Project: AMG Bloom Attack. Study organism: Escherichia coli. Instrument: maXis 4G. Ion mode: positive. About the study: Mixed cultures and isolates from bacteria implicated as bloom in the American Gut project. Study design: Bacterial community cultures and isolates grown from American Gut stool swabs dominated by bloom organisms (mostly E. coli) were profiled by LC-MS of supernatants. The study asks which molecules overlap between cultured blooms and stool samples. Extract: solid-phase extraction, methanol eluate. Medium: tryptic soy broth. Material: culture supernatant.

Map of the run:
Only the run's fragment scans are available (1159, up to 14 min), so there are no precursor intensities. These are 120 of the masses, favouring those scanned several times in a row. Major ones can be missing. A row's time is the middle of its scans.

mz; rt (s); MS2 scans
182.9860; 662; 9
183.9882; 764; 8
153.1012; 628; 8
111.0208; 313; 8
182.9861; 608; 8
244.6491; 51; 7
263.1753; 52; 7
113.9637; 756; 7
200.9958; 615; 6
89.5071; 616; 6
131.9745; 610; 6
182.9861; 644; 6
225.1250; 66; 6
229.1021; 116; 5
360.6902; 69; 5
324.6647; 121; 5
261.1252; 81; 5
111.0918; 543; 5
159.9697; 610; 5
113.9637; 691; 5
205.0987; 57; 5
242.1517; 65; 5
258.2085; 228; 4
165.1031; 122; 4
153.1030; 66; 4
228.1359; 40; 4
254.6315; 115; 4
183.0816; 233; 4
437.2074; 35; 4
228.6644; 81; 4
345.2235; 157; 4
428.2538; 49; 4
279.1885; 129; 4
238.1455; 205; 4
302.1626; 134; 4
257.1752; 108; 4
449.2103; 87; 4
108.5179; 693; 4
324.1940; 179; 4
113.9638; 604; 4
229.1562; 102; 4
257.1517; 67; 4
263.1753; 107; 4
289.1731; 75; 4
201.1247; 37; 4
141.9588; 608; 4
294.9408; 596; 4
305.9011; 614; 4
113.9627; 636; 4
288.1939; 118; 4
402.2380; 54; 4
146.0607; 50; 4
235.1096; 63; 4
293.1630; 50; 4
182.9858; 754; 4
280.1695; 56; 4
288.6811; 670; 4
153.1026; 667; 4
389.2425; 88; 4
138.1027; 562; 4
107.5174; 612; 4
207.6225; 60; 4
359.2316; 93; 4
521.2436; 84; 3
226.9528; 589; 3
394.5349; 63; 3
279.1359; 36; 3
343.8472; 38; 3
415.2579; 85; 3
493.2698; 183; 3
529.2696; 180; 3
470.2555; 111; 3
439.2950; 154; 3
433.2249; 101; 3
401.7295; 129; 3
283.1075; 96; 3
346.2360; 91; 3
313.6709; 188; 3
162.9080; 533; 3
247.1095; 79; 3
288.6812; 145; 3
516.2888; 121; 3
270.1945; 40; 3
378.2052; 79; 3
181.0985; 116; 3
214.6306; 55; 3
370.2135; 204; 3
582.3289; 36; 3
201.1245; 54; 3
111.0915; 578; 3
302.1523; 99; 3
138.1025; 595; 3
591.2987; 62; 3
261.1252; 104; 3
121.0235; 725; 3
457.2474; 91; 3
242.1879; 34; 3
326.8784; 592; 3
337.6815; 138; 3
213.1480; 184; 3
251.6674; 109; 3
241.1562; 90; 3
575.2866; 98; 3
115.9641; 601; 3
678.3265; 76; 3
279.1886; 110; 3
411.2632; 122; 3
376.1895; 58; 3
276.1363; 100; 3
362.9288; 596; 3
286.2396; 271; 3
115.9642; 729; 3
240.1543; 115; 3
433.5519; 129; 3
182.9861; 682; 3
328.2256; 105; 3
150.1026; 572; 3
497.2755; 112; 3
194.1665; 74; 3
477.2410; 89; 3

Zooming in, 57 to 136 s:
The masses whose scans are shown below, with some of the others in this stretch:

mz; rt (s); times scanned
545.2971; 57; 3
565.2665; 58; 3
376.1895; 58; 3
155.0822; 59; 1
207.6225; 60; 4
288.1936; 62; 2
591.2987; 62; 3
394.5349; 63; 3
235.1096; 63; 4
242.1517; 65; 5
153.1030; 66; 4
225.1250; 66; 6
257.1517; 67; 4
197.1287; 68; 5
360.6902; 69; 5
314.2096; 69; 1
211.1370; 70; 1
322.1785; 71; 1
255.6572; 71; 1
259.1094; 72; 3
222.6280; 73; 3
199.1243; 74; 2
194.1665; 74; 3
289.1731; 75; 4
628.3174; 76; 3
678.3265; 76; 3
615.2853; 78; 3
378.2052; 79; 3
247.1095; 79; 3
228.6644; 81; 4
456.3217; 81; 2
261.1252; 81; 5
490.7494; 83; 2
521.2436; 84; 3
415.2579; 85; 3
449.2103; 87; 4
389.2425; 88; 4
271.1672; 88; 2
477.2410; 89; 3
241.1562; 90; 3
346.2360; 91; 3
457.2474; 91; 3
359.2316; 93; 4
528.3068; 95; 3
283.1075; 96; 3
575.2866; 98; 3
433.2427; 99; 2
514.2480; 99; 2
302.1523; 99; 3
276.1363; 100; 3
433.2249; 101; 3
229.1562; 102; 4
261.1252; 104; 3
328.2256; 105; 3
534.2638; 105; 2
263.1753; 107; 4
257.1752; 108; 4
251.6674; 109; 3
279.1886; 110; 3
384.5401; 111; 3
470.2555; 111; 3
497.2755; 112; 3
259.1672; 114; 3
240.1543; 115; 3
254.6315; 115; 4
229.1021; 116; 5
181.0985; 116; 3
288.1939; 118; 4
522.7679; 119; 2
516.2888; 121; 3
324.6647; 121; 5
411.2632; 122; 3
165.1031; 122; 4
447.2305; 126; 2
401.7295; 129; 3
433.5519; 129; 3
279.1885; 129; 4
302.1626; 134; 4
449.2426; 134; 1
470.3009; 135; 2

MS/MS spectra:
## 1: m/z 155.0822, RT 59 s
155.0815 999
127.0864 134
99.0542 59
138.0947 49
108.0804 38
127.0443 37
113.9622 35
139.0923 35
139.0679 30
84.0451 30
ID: Tentative composition C7H11N2O2+.

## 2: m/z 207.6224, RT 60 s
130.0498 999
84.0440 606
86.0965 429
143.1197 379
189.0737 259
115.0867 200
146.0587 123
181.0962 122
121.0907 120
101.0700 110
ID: No formula scored well. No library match.

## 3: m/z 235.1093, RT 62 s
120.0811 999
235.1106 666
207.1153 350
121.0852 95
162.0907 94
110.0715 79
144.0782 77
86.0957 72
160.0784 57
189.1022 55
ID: Neutral losses: CO to 207.1153. Small ions: 120.0811 C8H10N+, 86.0957 C5H12N+. Commonly read as 120.0811 (phenylalanine immonium), though other structures fit. Candidate ion formulas, none certain: C9H19N2O3S+, score 0.25. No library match.

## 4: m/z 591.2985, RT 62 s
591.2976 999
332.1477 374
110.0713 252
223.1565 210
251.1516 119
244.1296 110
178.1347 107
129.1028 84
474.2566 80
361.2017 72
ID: No formula scored well. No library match.

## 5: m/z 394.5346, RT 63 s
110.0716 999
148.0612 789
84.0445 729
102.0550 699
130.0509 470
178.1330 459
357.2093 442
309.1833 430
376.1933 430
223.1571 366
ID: Small ions: 102.0550 C4H8NO2+, 84.0445 C4H6NO+. Commonly read as 84.0445 (glutamate or glutamine fragment), though other structures fit. No formula scored well. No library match.

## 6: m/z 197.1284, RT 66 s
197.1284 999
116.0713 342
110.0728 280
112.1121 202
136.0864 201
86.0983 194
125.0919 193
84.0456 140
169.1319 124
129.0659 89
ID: Tentative composition C10H17N2O2+. (p = 0.60).
Possible structures for C10H16N2O2 [M+H]+ (probability):
- Fasoracetam, O=C1CCC(C(=O)N2CCCCC2)N1: 0.13
- none of these: 0.87
Peak formulas, by exact mass:
- 84.0456: C4H6NO+
- 112.1121: C7H14N+
- 116.0713: C5H10NO2+
- 129.0659: C5H9N2O2+
- 169.1319: C9H17N2O+
- 197.1284: C10H17N2O2+ precursor

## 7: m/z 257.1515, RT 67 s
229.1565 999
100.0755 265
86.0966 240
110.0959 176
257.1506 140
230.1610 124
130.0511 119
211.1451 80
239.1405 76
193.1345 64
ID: Tentative composition C12H21N2O4+. (p = 0.58).
Peak formulas, by exact mass:
- 86.0966: C5H12N+
- 100.0755: C5H10NO+
- 110.0959: C7H12N+
- 130.0511: C5H8NO3+
- 193.1345: C11H17N2O+
- 211.1451: C11H19N2O2+
- 229.1565: C11H21N2O3+
- 239.1405: C12H19N2O3+
- 257.1506: C12H21N2O4+ precursor

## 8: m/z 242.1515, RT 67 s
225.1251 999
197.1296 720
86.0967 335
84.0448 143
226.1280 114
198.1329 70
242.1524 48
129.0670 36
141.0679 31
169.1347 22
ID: Tentatively CC(C)CC1NC(=O)C(CCC(N)=O)NC1=O or a related isomer (C11H19N3O3, [M+H]+). (p = 0.63).
Peak formulas, by exact mass:
- 84.0448: C4H6NO+
- 86.0967: C5H12N+
- 197.1296: C10H17N2O2+
- 225.1251: C11H17N2O3+

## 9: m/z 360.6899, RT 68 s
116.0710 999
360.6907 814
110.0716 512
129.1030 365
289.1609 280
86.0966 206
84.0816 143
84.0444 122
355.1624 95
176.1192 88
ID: Small ions: 116.0710 C5H10NO2+, 86.0966 C5H12N+, 84.0816 C5H10N+, 84.0444 C4H6NO+. Commonly read as 86.0966 (leucine or isoleucine immonium), though other structures fit. No formula scored well. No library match.

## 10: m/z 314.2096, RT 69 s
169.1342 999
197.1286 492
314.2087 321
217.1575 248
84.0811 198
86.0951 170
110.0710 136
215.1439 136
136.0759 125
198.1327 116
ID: Tentative composition C15H28N3O4+. (p = 0.68).
Possible structures for C15H27N3O4 [M+H]+ (probability):
- Pro-Val-Val, CC(C)C(NC(=O)C(NC(=O)C1CCCN1)C(C)C)C(=O)O: 0.44
- none of these: 0.56
Peak formulas, by exact mass:
- 84.0811: C5H10N+
- 86.0951: C5H12N+
- 110.0710: C5H8N3+
- 136.0759: C8H10NO+
- 169.1342: C9H17N2O+
- 197.1286: C10H17N2O2+
- 314.2087: C15H28N3O4+ precursor

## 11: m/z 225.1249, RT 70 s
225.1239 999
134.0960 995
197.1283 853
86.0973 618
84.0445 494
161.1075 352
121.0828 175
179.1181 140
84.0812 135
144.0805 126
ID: Appears at about the same time as scan 8, and the two masses fit one molecule, C11H19N3O3, as [M+H]+ there and [M+H-NH3]+ here. The ion is then C11H17N2O3+.
Peak formulas, by exact mass:
- 84.0445: C4H6NO+
- 84.0812: C5H10N+
- 86.0973: C5H12N+
- 134.0960: C9H12N+
- 144.0805: C10H10N+
- 161.1075: C10H13N2+
- 179.1181: C10H15N2O+
- 197.1283: C10H17N2O2+
- 225.1239: C11H17N2O3+ precursor

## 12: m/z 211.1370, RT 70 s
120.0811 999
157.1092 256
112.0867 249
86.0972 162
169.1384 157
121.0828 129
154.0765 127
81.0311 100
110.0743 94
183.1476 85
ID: No formula scored well. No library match.

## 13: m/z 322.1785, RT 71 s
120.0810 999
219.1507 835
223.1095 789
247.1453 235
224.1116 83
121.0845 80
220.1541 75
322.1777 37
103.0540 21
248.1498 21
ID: Likely Val-Phe-Gly, CC(C)C(N)C(=O)NC(Cc1ccccc1)C(=O)NCC(=O)O or a close isomer (C16H23N3O4, [M+H]+). (p = 0.79).
Peak formulas, by exact mass:
- 120.0810: C8H10N+
- 219.1507: C13H19N2O+
- 247.1453: C14H19N2O2+

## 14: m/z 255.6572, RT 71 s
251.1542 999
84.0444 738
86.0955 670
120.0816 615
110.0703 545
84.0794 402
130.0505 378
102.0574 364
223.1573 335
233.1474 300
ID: No formula scored well. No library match.

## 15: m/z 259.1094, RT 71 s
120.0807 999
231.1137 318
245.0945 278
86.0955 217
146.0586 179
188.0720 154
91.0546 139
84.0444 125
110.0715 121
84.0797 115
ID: Tentative composition C14H15N2O3+. (p = 0.64).
Peak formulas, by exact mass:
- 84.0444: C4H6NO+
- 84.0797: C5H10N+
- 91.0546: C7H7+
- 120.0807: C8H10N+
- 146.0586: C9H8NO+
- 188.0720: C11H10NO2+
- 231.1137: C13H15N2O2+

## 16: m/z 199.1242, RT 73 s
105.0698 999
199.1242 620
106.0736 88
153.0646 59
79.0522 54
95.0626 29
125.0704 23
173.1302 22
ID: Ion formula C13H15N2+; adduct and structure open. This scan alone may not settle the call. (p = 0.90).
Possible structures (probability):
- 1-[(3-methylphenyl)methyl]pyridin-1-ium-2-amine, Cc1cccc(C[n+]2ccccc2N)c1 as [M]+: 0.36
- 1-[(3-methylphenyl)methyl]pyridin-4-imine, Cc1cccc(Cn2ccc(=N)cc2)c1 as [M+H]+: 0.10
- 1-[(2-methylphenyl)methyl]pyridin-4-imine, Cc1ccccc1Cn1ccc(=N)cc1 as [M+H]+: 0.06
- none of these: 0.48
Peak formulas, by exact mass:
- 105.0698: C8H9+
- 199.1242: C13H15N2+ precursor

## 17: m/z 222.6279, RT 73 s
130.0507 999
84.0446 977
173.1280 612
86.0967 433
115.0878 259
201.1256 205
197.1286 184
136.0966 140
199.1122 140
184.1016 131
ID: No formula scored well. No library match.

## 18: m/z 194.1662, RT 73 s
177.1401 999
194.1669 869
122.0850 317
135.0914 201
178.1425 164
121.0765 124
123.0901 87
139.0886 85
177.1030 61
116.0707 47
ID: Neutral losses: NH3 to 177.1401, C3H9N to 135.0914. No formula scored well. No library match.

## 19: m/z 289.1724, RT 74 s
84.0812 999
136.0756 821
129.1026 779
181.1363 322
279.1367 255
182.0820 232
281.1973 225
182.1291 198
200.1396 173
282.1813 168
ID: Small ions: 84.0812 C5H10N+. Commonly read as 84.0812 (lysine or pipecolate immonium), though other structures fit. No formula scored well. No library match.

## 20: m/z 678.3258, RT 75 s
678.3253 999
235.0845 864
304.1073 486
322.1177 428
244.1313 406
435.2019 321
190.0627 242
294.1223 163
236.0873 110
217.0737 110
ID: Tentative composition C29H44N9O10+. (p = 0.84)

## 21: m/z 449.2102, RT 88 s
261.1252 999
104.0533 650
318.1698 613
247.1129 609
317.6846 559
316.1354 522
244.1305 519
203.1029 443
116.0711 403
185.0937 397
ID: Tentative composition C18H33N4O7S+. This scan alone may not settle the call. (p = 0.69).
Possible structures for C18H32N4O7S [M+H]+ (probability):
- CSCCC(NC(=O)C(NC(=O)C(N)C(C)O)C(C)O)C(=O)N1CCCC1C(=O)O: 0.24
- none of these: 0.76
Peak formulas, by exact mass:
- 104.0533: C4H10NS+
- 116.0711: C5H10NO2+
- 203.1029: C8H15N2O4+
- 261.1252: C11H21N2O3S+
- 318.1698: C15H28NO4S+

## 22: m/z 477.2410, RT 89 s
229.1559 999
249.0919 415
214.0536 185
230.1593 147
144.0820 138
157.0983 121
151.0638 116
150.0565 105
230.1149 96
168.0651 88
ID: Likely formula C20H36N4O7S ([M+H]+, ion C20H37N4O7S+). (p = 0.89).
Possible structures for C20H36N4O7S [M+H]+ (probability):
- CCC(C)C(NC(=O)C1CCCN1C(=O)C(CCS(C)=O)NC(=O)C(N)C(C)O)C(=O)O (in silico): 0.08
- CC(C)CC(NC(=O)C1CCCN1C(=O)C(CCS(C)=O)NC(=O)C(N)C(C)O)C(=O)O (in silico): 0.03
- none of these: 0.89
Peak formulas, by exact mass:
- 144.0820: C10H10N+
- 157.0983: C7H13N2O2+
- 168.0651: C8H10NO3+
- 214.0536: C9H12NO3S+

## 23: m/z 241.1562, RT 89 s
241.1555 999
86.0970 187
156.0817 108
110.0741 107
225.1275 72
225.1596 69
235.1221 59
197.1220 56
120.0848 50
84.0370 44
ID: Tentative composition C12H21N2O3+. This scan alone may not settle the call.

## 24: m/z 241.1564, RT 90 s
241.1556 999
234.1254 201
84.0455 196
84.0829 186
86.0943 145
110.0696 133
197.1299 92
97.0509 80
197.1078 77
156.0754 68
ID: Tentative composition C12H21N2O3+. This scan alone may not settle the call.

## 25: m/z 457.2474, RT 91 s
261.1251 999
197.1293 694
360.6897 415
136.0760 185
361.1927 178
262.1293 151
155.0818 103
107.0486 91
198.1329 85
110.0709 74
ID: Tentatively Mabetailiamide, CC(C)C1NC(=O)C2CCCN2C(=O)C(Cc2ccc(O)cc2)NC(=O)C2CCCN2C1=O or a related isomer (C24H32N4O5, [M+H]+). (p = 0.55).
Peak formulas, by exact mass:
- 107.0486: C7H7O+
- 110.0709: C5H8N3+
- 136.0760: C8H10NO+
- 155.0818: C7H11N2O2+
- 197.1293: C10H17N2O2+
- 361.1927: C23H25N2O2+

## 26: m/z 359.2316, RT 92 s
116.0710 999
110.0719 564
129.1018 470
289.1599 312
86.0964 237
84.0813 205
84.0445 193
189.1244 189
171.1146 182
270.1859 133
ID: Tentative composition C16H31N4O5+. This spectrum alone may not be enough to confirm it. (p = 0.62).
Peak formulas, by exact mass:
- 84.0445: C4H6NO+
- 84.0813: C5H10N+
- 86.0964: C5H12N+
- 110.0719: C5H8N3+
- 116.0710: C5H10NO2+
- 129.1018: C6H13N2O+
- 189.1244: C8H17N2O3+

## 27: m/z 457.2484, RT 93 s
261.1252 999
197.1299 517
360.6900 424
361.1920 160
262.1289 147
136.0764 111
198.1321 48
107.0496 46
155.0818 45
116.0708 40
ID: Tentatively Mabetailiamide, CC(C)C1NC(=O)C2CCCN2C(=O)C(Cc2ccc(O)cc2)NC(=O)C2CCCN2C1=O or a related isomer (C24H32N4O5, [M+H]+). (p = 0.55).
Peak formulas, by exact mass:
- 107.0496: C7H7O+
- 136.0764: C8H10NO+
- 155.0818: C7H11N2O2+
- 197.1299: C10H17N2O2+
- 361.1920: C23H25N2O2+

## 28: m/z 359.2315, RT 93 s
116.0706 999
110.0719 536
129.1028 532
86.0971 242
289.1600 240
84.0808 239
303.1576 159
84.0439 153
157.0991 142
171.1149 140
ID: Small ions: 116.0706 C5H10NO2+, 86.0971 C5H12N+, 84.0808 C5H10N+. Commonly read as 86.0971 (leucine or isoleucine immonium), 84.0808 (lysine or pipecolate immonium), though other structures fit. Candidate ion formulas, none certain: C21H31N2O3+, score 0.19. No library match.

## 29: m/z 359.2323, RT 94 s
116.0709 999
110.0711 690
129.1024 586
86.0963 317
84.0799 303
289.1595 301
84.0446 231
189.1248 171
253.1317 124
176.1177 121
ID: Small ions: 116.0709 C5H10NO2+, 86.0963 C5H12N+, 84.0799 C5H10N+, 84.0446 C4H6NO+. Commonly read as 86.0963 (leucine or isoleucine immonium), 84.0799 (lysine or pipecolate immonium), 84.0446 (glutamate or glutamine fragment), though other structures fit. Candidate ion formulas, none certain: C21H31N2O3+, score 0.32. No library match.

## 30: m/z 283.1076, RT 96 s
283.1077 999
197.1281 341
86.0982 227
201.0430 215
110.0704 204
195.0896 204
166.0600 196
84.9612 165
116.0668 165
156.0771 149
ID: Tentative composition C14H16N2NaO3+. This ion alone may not settle the call.

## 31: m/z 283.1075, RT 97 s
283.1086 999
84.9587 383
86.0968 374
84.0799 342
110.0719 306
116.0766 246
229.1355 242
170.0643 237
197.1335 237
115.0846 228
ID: Small ions: 115.0846 C5H11N2O+, 86.0968 C5H12N+, 84.0799 C5H10N+. Commonly read as 86.0968 (leucine or isoleucine immonium), 84.0799 (lysine or pipecolate immonium), though other structures fit. No formula scored well. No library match.

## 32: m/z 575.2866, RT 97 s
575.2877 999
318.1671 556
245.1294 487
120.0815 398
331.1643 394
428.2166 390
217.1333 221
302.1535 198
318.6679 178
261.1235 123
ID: No formula scored well. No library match.

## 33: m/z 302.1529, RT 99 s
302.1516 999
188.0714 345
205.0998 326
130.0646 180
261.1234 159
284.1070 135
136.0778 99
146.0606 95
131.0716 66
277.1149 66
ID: Ion formula C16H20N3O3+; adduct and structure open.

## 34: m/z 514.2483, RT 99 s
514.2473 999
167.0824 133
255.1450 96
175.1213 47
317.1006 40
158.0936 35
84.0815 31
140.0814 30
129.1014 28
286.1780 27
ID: Likely formula C21H35N7O6S ([M+H]+, ion C21H36N7O6S+). This scan alone may not settle the call. (p = 0.77).
Peak formulas, by exact mass:
- 84.0815: C5H10N+
- 129.1014: C6H13N2O+
- 140.0814: C6H10N3O+
- 167.0824: C8H11N2O2+
- 175.1213: C11H15N2+
- 255.1450: C11H19N4O3+
- 514.2473: C21H36N7O6S+ precursor

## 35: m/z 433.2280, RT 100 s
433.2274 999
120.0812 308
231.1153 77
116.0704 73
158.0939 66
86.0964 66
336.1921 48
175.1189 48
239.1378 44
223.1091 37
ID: Small ions: 120.0812 C8H10N+, 116.0704 C5H10NO2+, 86.0964 C5H12N+. Commonly read as 120.0812 (phenylalanine immonium), 86.0964 (leucine or isoleucine immonium), though other structures fit. Candidate ion formulas, none certain: C22H33N4O3S+, score 0.30; C18H33N4O8+, score 0.21. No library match.

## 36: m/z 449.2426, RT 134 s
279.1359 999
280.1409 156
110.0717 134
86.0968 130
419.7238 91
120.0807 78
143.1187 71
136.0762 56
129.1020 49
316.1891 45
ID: Likely formula C22H32N4O6 ([M+H]+, ion C22H33N4O6+). (p = 0.79).
Peak formulas, by exact mass:
- 86.0968: C5H12N+
- 110.0717: C5H8N3+
- 120.0807: C8H10N+
- 129.1020: C6H13N2O+
- 136.0762: C8H10NO+
- 143.1187: C7H15N2O+

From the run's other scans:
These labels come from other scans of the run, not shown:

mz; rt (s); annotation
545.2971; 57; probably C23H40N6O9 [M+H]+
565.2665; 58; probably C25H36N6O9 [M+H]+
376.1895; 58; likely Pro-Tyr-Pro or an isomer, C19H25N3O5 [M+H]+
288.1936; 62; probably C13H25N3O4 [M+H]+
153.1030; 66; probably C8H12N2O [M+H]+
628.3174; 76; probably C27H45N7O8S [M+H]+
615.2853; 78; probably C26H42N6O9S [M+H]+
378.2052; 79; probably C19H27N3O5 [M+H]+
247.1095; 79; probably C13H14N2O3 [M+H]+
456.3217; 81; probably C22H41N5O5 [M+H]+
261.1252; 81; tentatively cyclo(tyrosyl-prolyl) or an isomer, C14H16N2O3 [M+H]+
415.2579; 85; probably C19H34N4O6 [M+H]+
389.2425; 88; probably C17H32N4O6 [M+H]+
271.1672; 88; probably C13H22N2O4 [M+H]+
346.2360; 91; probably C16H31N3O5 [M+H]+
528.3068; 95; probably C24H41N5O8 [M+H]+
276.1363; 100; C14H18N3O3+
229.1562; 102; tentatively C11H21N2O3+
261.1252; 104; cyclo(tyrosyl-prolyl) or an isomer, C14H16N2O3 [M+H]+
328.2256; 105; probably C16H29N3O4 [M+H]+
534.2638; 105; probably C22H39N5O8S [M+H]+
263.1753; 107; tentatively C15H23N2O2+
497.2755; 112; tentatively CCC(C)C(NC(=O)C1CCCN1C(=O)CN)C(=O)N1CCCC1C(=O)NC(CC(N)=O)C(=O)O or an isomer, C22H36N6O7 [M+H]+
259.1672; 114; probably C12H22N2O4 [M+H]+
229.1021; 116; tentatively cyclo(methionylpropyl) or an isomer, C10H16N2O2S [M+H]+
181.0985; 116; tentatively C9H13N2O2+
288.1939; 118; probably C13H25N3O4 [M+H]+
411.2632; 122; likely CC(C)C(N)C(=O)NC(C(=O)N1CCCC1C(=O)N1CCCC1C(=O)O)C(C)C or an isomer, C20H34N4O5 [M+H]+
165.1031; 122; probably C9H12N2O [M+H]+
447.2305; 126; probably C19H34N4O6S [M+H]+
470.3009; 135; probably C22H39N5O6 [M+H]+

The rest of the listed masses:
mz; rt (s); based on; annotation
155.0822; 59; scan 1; tentatively C7H11N2O2+
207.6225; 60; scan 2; no label
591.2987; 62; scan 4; no label
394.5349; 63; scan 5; no label
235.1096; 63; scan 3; no label
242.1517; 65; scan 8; tentatively CC(C)CC1NC(=O)C(CCC(N)=O)NC1=O or an isomer, C11H19N3O3 [M+H]+
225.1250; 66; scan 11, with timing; probably [M+H-NH3]+ of the molecule that gives 242.1517 (tentatively CC(C)CC1NC(=O)C(CCC(N)=O)NC1=O or an isomer)
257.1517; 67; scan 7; tentatively C12H21N2O4+
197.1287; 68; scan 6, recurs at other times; tentatively C10H17N2O2+ (perhaps background, or a peak's tail)
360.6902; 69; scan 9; no label
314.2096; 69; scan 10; tentatively C15H28N3O4+
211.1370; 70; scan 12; no label
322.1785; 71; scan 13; likely Val-Phe-Gly or an isomer, C16H23N3O4 [M+H]+
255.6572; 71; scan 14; no label
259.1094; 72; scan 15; tentatively C14H15N2O3+
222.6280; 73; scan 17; no label
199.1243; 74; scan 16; probably C13H15N2+
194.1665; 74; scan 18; no label
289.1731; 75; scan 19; no label
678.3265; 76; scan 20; tentatively C29H44N9O10+
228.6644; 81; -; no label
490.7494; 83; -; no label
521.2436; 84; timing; probably [2M+H]+ of the molecule that gives 261.1252 (tentatively cyclo(tyrosyl-prolyl) or an isomer)
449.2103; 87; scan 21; tentatively C18H33N4O7S+
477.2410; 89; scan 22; probably C20H36N4O7S [M+H]+
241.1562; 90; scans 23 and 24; tentatively C12H21N2O3+
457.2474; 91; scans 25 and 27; tentatively Mabetailiamide or an isomer, C24H32N4O5 [M+H]+
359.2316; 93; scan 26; tentatively C16H31N4O5+
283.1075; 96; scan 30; tentatively C14H16N2NaO3+
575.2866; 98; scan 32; no label
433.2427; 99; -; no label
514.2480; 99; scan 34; probably C21H35N7O6S [M+H]+
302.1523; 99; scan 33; probably C16H20N3O3+
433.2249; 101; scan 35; no label
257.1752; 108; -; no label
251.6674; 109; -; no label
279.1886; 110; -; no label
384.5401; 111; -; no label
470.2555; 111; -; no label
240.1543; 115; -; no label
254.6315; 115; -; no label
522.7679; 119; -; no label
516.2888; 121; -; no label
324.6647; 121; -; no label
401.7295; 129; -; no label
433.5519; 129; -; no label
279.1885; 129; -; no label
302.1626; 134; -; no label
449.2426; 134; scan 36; probably C22H32N4O6 [M+H]+

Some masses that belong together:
- At 65 s, 2 masses probably come from one molecule, tentatively CC(C)CC1NC(=O)C(CCC(N)=O)NC1=O or an isomer (C11H19N3O3): 242.1517 [M+H]+ and 225.1250 [M+H-NH3]+.
- At 81 s, 2 masses probably come from one molecule, tentatively cyclo(tyrosyl-prolyl) or an isomer (C14H16N2O3): 261.1252 [M+H]+ and 521.2436 [2M+H]+.